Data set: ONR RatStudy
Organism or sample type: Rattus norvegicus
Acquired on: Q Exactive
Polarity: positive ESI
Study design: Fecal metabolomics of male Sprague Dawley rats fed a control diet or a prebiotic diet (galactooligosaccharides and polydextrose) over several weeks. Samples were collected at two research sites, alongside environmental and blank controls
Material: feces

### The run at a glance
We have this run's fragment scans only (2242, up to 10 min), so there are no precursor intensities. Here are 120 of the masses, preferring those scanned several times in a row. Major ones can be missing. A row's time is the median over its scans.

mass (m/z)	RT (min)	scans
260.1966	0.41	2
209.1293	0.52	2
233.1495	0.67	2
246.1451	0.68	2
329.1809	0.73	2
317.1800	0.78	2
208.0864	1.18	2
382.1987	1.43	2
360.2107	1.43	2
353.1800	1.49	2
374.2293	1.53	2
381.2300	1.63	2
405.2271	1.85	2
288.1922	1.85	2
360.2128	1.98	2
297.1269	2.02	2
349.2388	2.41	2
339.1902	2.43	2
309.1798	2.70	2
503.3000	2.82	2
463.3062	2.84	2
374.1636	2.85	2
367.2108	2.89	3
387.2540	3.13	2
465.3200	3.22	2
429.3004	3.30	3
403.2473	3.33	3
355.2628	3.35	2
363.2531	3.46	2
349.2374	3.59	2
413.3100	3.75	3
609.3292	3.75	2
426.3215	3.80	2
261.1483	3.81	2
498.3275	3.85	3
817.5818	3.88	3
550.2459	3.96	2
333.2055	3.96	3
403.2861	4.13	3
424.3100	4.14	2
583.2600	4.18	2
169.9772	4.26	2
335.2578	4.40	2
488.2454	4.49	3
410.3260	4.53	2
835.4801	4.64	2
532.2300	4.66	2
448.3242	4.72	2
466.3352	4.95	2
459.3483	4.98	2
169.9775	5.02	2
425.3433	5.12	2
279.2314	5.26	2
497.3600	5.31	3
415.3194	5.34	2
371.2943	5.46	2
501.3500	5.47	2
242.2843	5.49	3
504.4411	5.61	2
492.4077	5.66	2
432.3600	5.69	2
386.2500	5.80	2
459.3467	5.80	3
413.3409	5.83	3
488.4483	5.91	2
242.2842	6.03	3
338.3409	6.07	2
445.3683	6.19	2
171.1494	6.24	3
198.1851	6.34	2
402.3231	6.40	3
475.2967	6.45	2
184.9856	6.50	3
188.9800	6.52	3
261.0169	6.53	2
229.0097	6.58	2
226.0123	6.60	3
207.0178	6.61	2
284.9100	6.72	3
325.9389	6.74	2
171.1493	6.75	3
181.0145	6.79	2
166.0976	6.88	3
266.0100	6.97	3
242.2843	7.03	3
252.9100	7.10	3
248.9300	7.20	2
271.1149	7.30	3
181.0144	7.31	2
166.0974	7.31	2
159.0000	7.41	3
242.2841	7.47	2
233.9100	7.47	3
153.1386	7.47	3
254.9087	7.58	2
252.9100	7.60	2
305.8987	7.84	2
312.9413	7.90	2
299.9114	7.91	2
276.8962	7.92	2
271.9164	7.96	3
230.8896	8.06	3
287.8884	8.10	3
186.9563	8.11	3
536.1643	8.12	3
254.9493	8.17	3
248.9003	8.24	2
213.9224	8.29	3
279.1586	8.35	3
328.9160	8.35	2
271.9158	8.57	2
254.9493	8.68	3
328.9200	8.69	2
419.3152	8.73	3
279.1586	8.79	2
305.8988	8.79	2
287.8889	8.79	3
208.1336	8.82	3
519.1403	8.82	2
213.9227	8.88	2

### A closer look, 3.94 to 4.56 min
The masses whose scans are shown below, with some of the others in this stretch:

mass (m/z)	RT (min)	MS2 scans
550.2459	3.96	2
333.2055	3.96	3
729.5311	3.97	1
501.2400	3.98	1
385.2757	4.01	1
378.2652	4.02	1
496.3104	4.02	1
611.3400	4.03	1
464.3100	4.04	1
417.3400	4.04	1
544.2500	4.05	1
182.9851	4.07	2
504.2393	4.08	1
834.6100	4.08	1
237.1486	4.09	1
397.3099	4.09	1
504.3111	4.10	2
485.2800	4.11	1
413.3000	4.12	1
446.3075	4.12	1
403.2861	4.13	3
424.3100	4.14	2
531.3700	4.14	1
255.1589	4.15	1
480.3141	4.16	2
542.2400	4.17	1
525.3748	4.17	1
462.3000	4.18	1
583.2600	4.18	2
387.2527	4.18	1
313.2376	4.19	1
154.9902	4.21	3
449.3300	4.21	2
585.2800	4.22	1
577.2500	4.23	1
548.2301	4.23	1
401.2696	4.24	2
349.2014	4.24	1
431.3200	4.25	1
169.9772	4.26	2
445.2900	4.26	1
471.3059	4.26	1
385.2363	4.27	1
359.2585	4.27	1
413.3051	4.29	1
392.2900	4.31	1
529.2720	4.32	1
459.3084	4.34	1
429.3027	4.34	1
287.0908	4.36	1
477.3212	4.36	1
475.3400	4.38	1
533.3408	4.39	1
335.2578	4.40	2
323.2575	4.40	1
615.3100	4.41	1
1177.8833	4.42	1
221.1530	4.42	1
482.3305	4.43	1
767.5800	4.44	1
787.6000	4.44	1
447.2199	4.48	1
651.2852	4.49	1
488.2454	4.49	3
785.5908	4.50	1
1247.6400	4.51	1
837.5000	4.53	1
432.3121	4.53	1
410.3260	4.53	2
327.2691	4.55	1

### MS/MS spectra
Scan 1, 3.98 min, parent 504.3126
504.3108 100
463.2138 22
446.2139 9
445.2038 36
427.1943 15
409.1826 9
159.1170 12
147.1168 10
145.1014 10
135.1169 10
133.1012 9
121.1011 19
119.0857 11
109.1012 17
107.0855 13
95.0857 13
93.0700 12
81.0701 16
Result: Ion formula C27H47NNaO4S+; adduct and structure open. Class: Steroids and steroid derivatives. Another ion of the same compound would help confirm this.
Assigned peaks: 504.3108 C27H47NNaO4S+ precursor; 159.1170 C12H15+; 147.1168 C11H15+; 145.1014 C11H13+; 135.1169 C10H15+; 133.1012 C10H13+; 119.0857 C9H11+; 109.1012 C8H13+; 107.0855 C8H11+; 95.0857 C7H11+; 93.0700 C7H9+; 81.0701 C6H9+

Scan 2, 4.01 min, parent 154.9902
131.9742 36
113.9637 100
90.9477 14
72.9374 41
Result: Reads as inorganic or metal-containing ion.

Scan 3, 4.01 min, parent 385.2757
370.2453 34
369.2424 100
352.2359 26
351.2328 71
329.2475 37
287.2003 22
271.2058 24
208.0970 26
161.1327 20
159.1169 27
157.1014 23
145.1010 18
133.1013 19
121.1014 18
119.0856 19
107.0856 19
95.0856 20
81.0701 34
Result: Best ion formula, uncertain: C25H37O3+.
Assigned peaks: 369.2424 C24H33O3+ (loss of CH4); 351.2328 C24H31O2+; 329.2475 C22H33O2+ (loss of C3H4O); 287.2003 C19H27O2+ (loss of C6H10O); 271.2058 C19H27O+; 161.1327 C12H17+; 159.1169 C12H15+; 157.1014 C12H13+; 145.1010 C11H13+; 133.1013 C10H13+; 119.0856 C9H11+; 107.0856 C8H11+; 95.0856 C7H11+; 81.0701 C6H9+

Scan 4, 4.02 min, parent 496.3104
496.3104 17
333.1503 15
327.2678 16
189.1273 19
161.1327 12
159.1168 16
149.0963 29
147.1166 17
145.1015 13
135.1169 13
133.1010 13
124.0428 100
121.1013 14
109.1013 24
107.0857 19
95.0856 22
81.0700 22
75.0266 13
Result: C27H46NO5S+; most likely C27H45NO5S as [M+H]+. No structure assigned. Class: Steroids and steroid derivatives.
Assigned peaks: 496.3104 C27H46NO5S+ precursor; 327.2678 C23H35O+; 189.1273 C13H17O+; 161.1327 C12H17+; 159.1168 C12H15+; 149.0963 C10H13O+; 147.1166 C11H15+; 145.1015 C11H13+; 135.1169 C10H15+; 133.1010 C10H13+; 124.0428 C3H10NO2S+; 109.1013 C8H13+; 107.0857 C8H11+; 95.0856 C7H11+; 81.0700 C6H9+; 75.0266 C3H7S+
Possible structures for C27H45NO5S [M+H]+ (probability): CC(CCC(=O)NCCS(C)(=O)=O)C1CCC2C3C(=O)CC4CC(O)CCC4(C)C3CCC12C 14%; CC(CCC(=O)NCCS(C)(=O)=O)C1CCC2C3CCC4CC(O)CCC4(C)C3CC(=O)C12C (in silico) 5%; other 81%

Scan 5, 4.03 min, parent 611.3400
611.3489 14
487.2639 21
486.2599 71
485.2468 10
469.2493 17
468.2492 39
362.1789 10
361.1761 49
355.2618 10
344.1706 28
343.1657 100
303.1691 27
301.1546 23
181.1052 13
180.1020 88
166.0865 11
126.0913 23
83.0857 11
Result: C33H47N4O7+; most likely C33H46N4O7 as [M+H]+. No structure assigned. Class: Tetrapyrroles and derivatives.
Assigned peaks: 611.3489 C33H47N4O7+ precursor; 486.2599 C26H36N3O6+; 485.2468 C30H33N2O4+; 469.2493 C30H33N2O3+; 468.2492 C26H34N3O5+; 361.1761 C19H25N2O5+; 343.1657 C19H23N2O4+; 303.1691 C17H23N2O3+; 301.1546 C17H21N2O3+; 180.1020 C10H14NO2+; 166.0865 C9H12NO2+; 126.0913 C7H12NO+; 83.0857 C6H11+

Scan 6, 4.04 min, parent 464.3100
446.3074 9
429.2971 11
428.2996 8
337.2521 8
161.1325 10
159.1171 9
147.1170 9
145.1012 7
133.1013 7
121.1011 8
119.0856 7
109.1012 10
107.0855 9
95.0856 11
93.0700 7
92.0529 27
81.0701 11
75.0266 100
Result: Low-mass fragments fit 161.1325 C12H17+, 159.1171 C12H15+, 147.1170 C11H15+, 145.1012 C11H13+, 133.1013 C10H13+, 119.0856 C9H11+, 109.1012 C8H13+, 107.0855 C8H11+, 95.0856 C7H11+, 93.0700 C7H9+, 81.0701 C6H9+.

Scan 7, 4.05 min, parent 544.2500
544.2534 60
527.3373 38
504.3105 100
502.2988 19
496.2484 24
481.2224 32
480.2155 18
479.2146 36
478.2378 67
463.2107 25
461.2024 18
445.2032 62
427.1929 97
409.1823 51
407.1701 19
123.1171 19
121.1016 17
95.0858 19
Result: Precursor loses CH4S to 496.2484. Low-mass fragments fit 123.1171 C9H15+, 95.0858 C7H11+.

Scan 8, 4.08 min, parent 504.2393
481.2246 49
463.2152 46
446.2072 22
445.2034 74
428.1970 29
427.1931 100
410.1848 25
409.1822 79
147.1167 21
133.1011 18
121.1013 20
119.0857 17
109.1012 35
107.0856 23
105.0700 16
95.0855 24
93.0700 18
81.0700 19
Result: Low-mass fragments fit 147.1167 C11H15+, 133.1011 C10H13+, 119.0857 C9H11+, 109.1012 C8H13+, 107.0856 C8H11+, 105.0700 C8H9+, 95.0855 C7H11+, 93.0700 C7H9+, 81.0700 C6H9+.

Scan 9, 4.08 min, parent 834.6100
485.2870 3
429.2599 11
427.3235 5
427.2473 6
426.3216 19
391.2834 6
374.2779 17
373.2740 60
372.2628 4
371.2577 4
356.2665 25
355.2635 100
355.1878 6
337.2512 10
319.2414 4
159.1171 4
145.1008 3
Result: Ion formula C48H84NO10+; adduct and structure open. Class: Steroids and steroid derivatives.
Assigned peaks: 429.2599 C33H33+; 427.2473 C26H35O5+; 426.3216 C24H44NO5+; 391.2834 C24H39O4+; 373.2740 C24H37O3+; 355.2635 C24H35O2+; 337.2512 C24H33O+; 319.2414 C24H31+; 159.1171 C12H15+

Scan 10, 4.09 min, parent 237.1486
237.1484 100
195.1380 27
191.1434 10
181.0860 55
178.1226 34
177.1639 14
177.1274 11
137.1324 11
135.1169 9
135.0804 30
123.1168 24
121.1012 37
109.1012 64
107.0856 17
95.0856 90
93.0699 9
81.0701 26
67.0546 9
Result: Ion formula C14H21O3+; adduct and structure open. This scan alone may not settle the call.
Assigned peaks: 237.1484 C14H21O3+ precursor; 195.1380 C12H19O2+ (loss of C2H2O); 191.1434 C13H19O+ (loss of CH2O2); 181.0860 C10H13O3+ (loss of C4H8); 177.1274 C12H17O+ (loss of C2H4O2); 137.1324 C10H17+; 135.1169 C10H15+; 135.0804 C9H11O+; 123.1168 C9H15+; 109.1012 C8H13+; 107.0856 C8H11+; 95.0856 C7H11+; 93.0699 C7H9+; 81.0701 C6H9+; 67.0546 C5H7+

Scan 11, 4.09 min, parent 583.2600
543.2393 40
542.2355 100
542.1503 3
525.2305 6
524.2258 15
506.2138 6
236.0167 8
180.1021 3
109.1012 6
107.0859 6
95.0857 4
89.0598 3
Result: Low-mass fragments fit 109.1012 C8H13+, 107.0859 C8H11+.

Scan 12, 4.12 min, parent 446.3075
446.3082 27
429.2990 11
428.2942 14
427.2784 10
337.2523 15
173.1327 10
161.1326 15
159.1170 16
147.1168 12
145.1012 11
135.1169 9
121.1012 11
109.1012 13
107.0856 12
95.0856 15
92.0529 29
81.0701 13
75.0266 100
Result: Best ion formula, uncertain: C27H44NO2S+.
Assigned peaks: 446.3082 C27H44NO2S+ precursor; 337.2523 C24H33O+; 173.1327 C13H17+; 161.1326 C12H17+; 159.1170 C12H15+; 147.1168 C11H15+; 145.1012 C11H13+; 135.1169 C10H15+; 109.1012 C8H13+; 107.0856 C8H11+; 95.0856 C7H11+; 92.0529 C3H10NS+; 81.0701 C6H9+; 75.0266 C3H7S+
Possible structures (probability): CSCCNC(=O)CCC(C)C1CCC2C3C(O)C(O)C4CC(O)CCC4(C)C3CCC12C as [M+H-2H2O]+ 17%; CSCCNC(=O)CCC(C)C1CCC2C3C(O)CC4CC(=O)CCC4(C)C3CCC12C as [M+H-H2O]+ (in silico) 6%; other 77%

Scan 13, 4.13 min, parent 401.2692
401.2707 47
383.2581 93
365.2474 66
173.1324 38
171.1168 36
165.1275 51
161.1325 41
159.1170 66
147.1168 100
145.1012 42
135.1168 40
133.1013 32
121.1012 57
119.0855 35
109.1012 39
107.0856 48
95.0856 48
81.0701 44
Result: Level 3: related to the [M+H-2H2O]+ ion of Muricholic acid, CC(CCC(=O)O)C1CCC2C3C(O)C(O)C4CC(O)CCC4(C)C3CCC12C, with +CO (+27.9949 Da). (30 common, 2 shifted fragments) Ion formula C25H37O4+. The scaffold is a hypothesis.
Assigned peaks: 401.2707 C25H37O4+ precursor; 383.2581 C25H35O3+ (loss of H2O); 365.2474 C25H33O2+ (loss of 2 H2O); 173.1324 C13H17+; 161.1325 C12H17+; 159.1170 C12H15+; 147.1168 C11H15+; 145.1012 C11H13+; 135.1168 C10H15+; 133.1013 C10H13+; 119.0855 C9H11+; 109.1012 C8H13+; 107.0856 C8H11+; 95.0856 C7H11+; 81.0701 C6H9+

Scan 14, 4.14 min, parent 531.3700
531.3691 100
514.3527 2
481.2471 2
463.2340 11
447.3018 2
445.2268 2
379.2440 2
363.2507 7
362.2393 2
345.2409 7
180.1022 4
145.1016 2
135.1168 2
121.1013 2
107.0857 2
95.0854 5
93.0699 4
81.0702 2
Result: Best ion formula, uncertain: C32H51O6+. This scan alone may not settle the call.
Assigned peaks: 531.3691 C32H51O6+ precursor; 363.2507 C22H35O4+; 345.2409 C22H33O3+; 145.1016 C11H13+; 135.1168 C10H15+; 107.0857 C8H11+; 95.0854 C7H11+; 93.0699 C7H9+; 81.0702 C6H9+

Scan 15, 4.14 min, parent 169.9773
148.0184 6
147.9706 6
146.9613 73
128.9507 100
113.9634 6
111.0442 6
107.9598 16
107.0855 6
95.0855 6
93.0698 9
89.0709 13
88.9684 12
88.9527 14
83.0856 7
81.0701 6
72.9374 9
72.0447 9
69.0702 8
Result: Reads as metal adduct ion.

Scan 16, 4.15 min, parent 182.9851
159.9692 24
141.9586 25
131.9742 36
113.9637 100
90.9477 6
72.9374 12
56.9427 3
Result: Reads as inorganic or metal-containing ion.

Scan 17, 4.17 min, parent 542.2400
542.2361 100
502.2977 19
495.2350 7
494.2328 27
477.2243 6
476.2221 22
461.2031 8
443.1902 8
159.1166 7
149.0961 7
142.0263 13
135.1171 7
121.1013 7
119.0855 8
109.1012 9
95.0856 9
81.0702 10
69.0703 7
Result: Low-mass fragments fit 159.1166 C12H15+, 135.1171 C10H15+, 119.0855 C9H11+, 109.1012 C8H13+, 95.0856 C7H11+, 81.0702 C6H9+, 69.0703 C5H9+.

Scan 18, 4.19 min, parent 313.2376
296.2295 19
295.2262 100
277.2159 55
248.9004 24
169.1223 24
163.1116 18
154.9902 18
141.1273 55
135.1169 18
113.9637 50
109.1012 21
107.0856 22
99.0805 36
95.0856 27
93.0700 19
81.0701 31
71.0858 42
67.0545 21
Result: Ion formula C18H33O4+; adduct and structure open.
Assigned peaks: 295.2262 C18H31O3+ (loss of H2O); 277.2159 C18H29O2+ (loss of 2 H2O); 169.1223 C10H17O2+; 163.1116 C11H15O+; 141.1273 C9H17O+; 135.1169 C10H15+; 109.1012 C8H13+; 107.0856 C8H11+; 99.0805 C6H11O+; 95.0856 C7H11+; 93.0700 C7H9+; 81.0701 C6H9+; 71.0858 C5H11+; 67.0545 C5H7+

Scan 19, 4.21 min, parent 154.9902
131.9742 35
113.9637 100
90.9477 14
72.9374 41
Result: Reads as inorganic or metal-containing ion.

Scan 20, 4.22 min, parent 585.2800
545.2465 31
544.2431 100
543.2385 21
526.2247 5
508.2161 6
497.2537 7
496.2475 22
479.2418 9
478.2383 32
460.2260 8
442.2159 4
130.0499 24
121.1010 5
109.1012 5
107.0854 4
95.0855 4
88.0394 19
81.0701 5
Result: Low-mass fragments fit 130.0499 C5H8NO3+, 88.0394 C3H6NO2+.

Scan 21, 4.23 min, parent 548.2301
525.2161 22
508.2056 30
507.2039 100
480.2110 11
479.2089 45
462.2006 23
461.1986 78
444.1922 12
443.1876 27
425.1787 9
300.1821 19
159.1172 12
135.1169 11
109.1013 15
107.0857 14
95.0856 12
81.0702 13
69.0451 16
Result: Low-mass fragments fit 159.1172 C12H15+, 135.1169 C10H15+, 109.1013 C8H13+, 107.0857 C8H11+, 95.0856 C7H11+, 81.0702 C6H9+, 69.0451 C3H5N2+.

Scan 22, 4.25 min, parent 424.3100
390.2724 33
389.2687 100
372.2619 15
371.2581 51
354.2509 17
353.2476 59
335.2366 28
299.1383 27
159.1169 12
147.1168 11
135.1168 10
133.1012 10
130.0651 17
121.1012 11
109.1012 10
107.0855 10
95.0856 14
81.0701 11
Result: Low-mass fragments fit 159.1169 C12H15+, 147.1168 C11H15+, 135.1168 C10H15+, 133.1012 C10H13+, 130.0651 C9H8N+, 109.1012 C8H13+, 107.0855 C8H11+, 95.0856 C7H11+, 81.0701 C6H9+. Commonly read as 130.0651 (indole methylene), though other structures fit.

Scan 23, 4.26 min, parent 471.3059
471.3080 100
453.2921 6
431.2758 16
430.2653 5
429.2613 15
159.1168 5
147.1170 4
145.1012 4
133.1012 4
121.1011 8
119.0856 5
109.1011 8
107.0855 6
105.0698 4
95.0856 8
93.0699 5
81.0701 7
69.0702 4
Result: C27H44NaO5+; most likely C27H44O5 as [M+Na]+. No structure assigned.
Assigned peaks: 471.3080 C27H44NaO5+ precursor; 431.2758 C24H40NaO5+ (loss of C3H4); 429.2613 C24H38NaO5+ (loss of C3H6); 159.1168 C12H15+; 147.1170 C11H15+; 145.1012 C11H13+; 133.1012 C10H13+; 119.0856 C9H11+; 109.1011 C8H13+; 107.0855 C8H11+; 105.0698 C8H9+; 95.0856 C7H11+; 93.0699 C7H9+; 81.0701 C6H9+; 69.0702 C5H9+

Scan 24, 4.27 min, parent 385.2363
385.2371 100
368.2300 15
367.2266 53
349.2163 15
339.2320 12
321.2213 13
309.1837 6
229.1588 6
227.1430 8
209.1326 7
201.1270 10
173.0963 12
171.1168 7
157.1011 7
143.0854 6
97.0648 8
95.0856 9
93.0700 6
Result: Best ion formula, uncertain: C24H33O4+.
Assigned peaks: 385.2371 C24H33O4+ precursor; 367.2266 C24H31O3+ (loss of H2O); 349.2163 C24H29O2+ (loss of 2 H2O); 339.2320 C23H31O2+ (loss of CH2O2); 321.2213 C23H29O+ (loss of CH2O2 + H2O); 309.1837 C21H25O2+ (loss of C3H8O2); 229.1588 C16H21O+; 227.1430 C16H19O+; 209.1326 C16H17+; 201.1270 C14H17O+; 173.0963 C12H13O+; 171.1168 C13H15+; 157.1011 C12H13+; 143.0854 C11H11+; 97.0648 C6H9O+; 95.0856 C7H11+; 93.0700 C7H9+

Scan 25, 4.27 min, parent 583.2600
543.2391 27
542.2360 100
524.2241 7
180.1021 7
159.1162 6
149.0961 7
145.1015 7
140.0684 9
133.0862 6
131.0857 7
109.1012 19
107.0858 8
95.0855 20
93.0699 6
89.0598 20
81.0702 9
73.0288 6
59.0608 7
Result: Low-mass fragments fit 159.1162 C12H15+, 145.1015 C11H13+, 131.0857 C10H11+, 109.1012 C8H13+, 107.0858 C8H11+, 95.0855 C7H11+, 93.0699 C7H9+, 89.0598 C4H9O2+, 81.0702 C6H9+, 73.0288 C3H5O2+, 59.0608 C2H7N2+. Commonly read as 89.0598 (polyethylene glycol unit), though other structures fit.

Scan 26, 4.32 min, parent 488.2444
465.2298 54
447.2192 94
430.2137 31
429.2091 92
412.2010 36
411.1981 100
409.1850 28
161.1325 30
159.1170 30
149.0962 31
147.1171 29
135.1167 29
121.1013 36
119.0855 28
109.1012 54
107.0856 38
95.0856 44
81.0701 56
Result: Low-mass fragments fit 161.1325 C12H17+, 159.1170 C12H15+, 147.1171 C11H15+, 135.1167 C10H15+, 119.0855 C9H11+, 109.1012 C8H13+, 107.0856 C8H11+, 95.0856 C7H11+, 81.0701 C6H9+.

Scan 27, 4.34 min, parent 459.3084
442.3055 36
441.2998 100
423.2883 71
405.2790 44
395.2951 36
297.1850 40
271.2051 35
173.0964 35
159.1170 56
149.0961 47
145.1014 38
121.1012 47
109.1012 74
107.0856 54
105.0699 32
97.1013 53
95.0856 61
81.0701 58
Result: Ion formula C28H43O5+; adduct and structure open.
Assigned peaks: 441.2998 C28H41O4+ (loss of H2O); 423.2883 C28H39O3+ (loss of 2 H2O); 405.2790 C28H37O2+ (loss of 3 H2O); 395.2951 C27H39O2+ (loss of CH2O2 + H2O); 297.1850 C20H25O2+; 271.2051 C19H27O+; 173.0964 C12H13O+; 159.1170 C12H15+; 149.0961 C10H13O+; 145.1014 C11H13+; 109.1012 C8H13+; 107.0856 C8H11+; 105.0699 C8H9+; 97.1013 C7H13+; 95.0856 C7H11+; 81.0701 C6H9+

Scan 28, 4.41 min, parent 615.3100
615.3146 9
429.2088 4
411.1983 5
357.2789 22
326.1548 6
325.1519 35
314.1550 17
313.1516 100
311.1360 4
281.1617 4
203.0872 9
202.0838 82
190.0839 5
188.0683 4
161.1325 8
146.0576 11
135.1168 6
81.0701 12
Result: Tentatively Urobilinogen, CCC1=C(C)C(Cc2[nH]c(Cc3[nH]c(CC4NC(=O)C(C)=C4CC)c(C)c3CCC(=O)O)c(CCC(=O)O)c2C)NC1=O (C33H44N4O6, [M+Na]+). Class: Tetrapyrroles and derivatives.
Assigned peaks: 615.3146 C33H44N4NaO6+ precursor; 202.0838 C10H13NNaO2+; 190.0839 C9H13NNaO2+; 161.1325 C12H17+; 146.0576 C7H9NNaO+; 135.1168 C10H15+; 81.0701 C6H9+
Possible structures for C33H44N4O6 [M+Na]+ (probability): Urobilinogen, CCC1=C(C)C(Cc2[nH]c(Cc3[nH]c(CC4NC(=O)C(C)=C4CC)c(C)c3CCC(=O)O)c(CCC(=O)O)c2C)NC1=O 53%; CCC1=C(C)C(Cc2[nH]c(Cc3[nH]c(CC4NC(=O)C(CC)=C4C)c(C)c3CCC(=O)O)c(CCC(=O)O)c2C)NC1=O 16%; other 31%

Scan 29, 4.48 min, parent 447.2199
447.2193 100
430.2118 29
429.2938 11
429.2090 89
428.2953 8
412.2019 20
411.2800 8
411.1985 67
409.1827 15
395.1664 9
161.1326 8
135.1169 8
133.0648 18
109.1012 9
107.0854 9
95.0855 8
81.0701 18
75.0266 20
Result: Best ion formula, uncertain: C28H31O5+. May be an in-source fragment.

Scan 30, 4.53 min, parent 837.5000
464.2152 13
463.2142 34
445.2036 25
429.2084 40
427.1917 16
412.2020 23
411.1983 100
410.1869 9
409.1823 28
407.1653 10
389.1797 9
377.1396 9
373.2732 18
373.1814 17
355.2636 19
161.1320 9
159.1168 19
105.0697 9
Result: Low-mass fragments fit 161.1320 C12H17+, 159.1168 C12H15+, 105.0697 C8H9+.

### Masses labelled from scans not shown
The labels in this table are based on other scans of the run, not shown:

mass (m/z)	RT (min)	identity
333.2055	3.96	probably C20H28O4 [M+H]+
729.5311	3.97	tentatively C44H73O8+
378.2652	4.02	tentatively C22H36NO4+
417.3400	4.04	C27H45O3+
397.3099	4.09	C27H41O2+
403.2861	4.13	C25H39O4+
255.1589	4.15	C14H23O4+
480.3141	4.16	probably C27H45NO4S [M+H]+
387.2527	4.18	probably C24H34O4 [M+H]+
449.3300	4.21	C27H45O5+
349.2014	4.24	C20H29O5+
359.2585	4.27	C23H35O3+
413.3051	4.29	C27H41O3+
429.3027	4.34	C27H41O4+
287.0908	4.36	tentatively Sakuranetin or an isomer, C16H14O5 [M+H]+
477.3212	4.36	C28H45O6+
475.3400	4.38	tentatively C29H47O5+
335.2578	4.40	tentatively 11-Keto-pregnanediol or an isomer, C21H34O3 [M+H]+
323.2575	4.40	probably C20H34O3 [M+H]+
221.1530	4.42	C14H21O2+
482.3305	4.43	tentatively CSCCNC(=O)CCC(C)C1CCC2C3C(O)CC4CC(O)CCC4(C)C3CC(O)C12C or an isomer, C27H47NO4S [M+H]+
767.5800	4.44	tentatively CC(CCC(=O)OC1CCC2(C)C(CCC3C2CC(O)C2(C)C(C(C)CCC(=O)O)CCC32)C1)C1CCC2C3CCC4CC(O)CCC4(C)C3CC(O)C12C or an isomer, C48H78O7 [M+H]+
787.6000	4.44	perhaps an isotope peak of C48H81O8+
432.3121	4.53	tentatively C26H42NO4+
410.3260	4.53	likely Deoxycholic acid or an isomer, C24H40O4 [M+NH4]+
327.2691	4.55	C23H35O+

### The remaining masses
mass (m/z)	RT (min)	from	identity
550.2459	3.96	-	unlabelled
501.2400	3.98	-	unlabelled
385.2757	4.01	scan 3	tentatively C25H37O3+
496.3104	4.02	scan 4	probably C27H45NO5S [M+H]+
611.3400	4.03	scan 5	probably C33H46N4O7 [M+H]+
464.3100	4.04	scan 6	unlabelled
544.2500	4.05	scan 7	unlabelled
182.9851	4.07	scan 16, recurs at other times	probably an inorganic or metal-containing ion (perhaps background, or a peak's tail)
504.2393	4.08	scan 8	unlabelled
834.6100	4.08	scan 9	C48H84NO10+
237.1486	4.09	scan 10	probably C14H21O3+
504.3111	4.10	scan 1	probably C27H47NNaO4S+
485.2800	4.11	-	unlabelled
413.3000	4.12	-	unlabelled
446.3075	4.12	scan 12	tentatively C27H44NO2S+
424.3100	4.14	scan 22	unlabelled
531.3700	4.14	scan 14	tentatively C32H51O6+
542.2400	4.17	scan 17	unlabelled
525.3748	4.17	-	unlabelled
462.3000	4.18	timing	probably [M+H-H2O]+ of the molecule that gives 480.3141 (C27H45NO4S)
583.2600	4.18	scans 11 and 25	unlabelled
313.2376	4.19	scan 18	C18H33O4+
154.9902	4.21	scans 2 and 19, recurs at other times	probably an inorganic or metal-containing ion (perhaps background, or a peak's tail)
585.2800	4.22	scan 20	unlabelled
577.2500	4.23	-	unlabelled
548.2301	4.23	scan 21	unlabelled
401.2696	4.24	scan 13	C25H37O4+
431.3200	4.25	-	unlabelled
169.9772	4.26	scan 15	probably a metal adduct ion
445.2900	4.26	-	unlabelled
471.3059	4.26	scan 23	probably C27H44O5 [M+Na]+
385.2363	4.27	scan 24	tentatively C24H33O4+
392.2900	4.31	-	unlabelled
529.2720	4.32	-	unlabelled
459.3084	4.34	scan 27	C28H43O5+
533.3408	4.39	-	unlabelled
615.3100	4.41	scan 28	tentatively Urobilinogen, C33H44N4O6 [M+Na]+
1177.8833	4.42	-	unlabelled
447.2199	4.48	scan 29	tentatively C28H31O5+
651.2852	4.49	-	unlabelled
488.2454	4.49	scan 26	unlabelled
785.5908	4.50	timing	probably [2M+H]+ of the molecule that gives 410.3260 (likely Deoxycholic acid or an isomer)
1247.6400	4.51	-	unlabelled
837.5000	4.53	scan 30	unlabelled

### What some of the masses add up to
- At 4.16 min, 2 masses probably come from one molecule, C27H45NO4S: 480.3141 [M+H]+ and 462.3000 [M+H-H2O]+.
- At 4.53 min, 2 masses probably come from one molecule, likely Deoxycholic acid or an isomer (C24H40O4): 410.3260 [M+NH4]+ and 785.5908 [2M+H]+.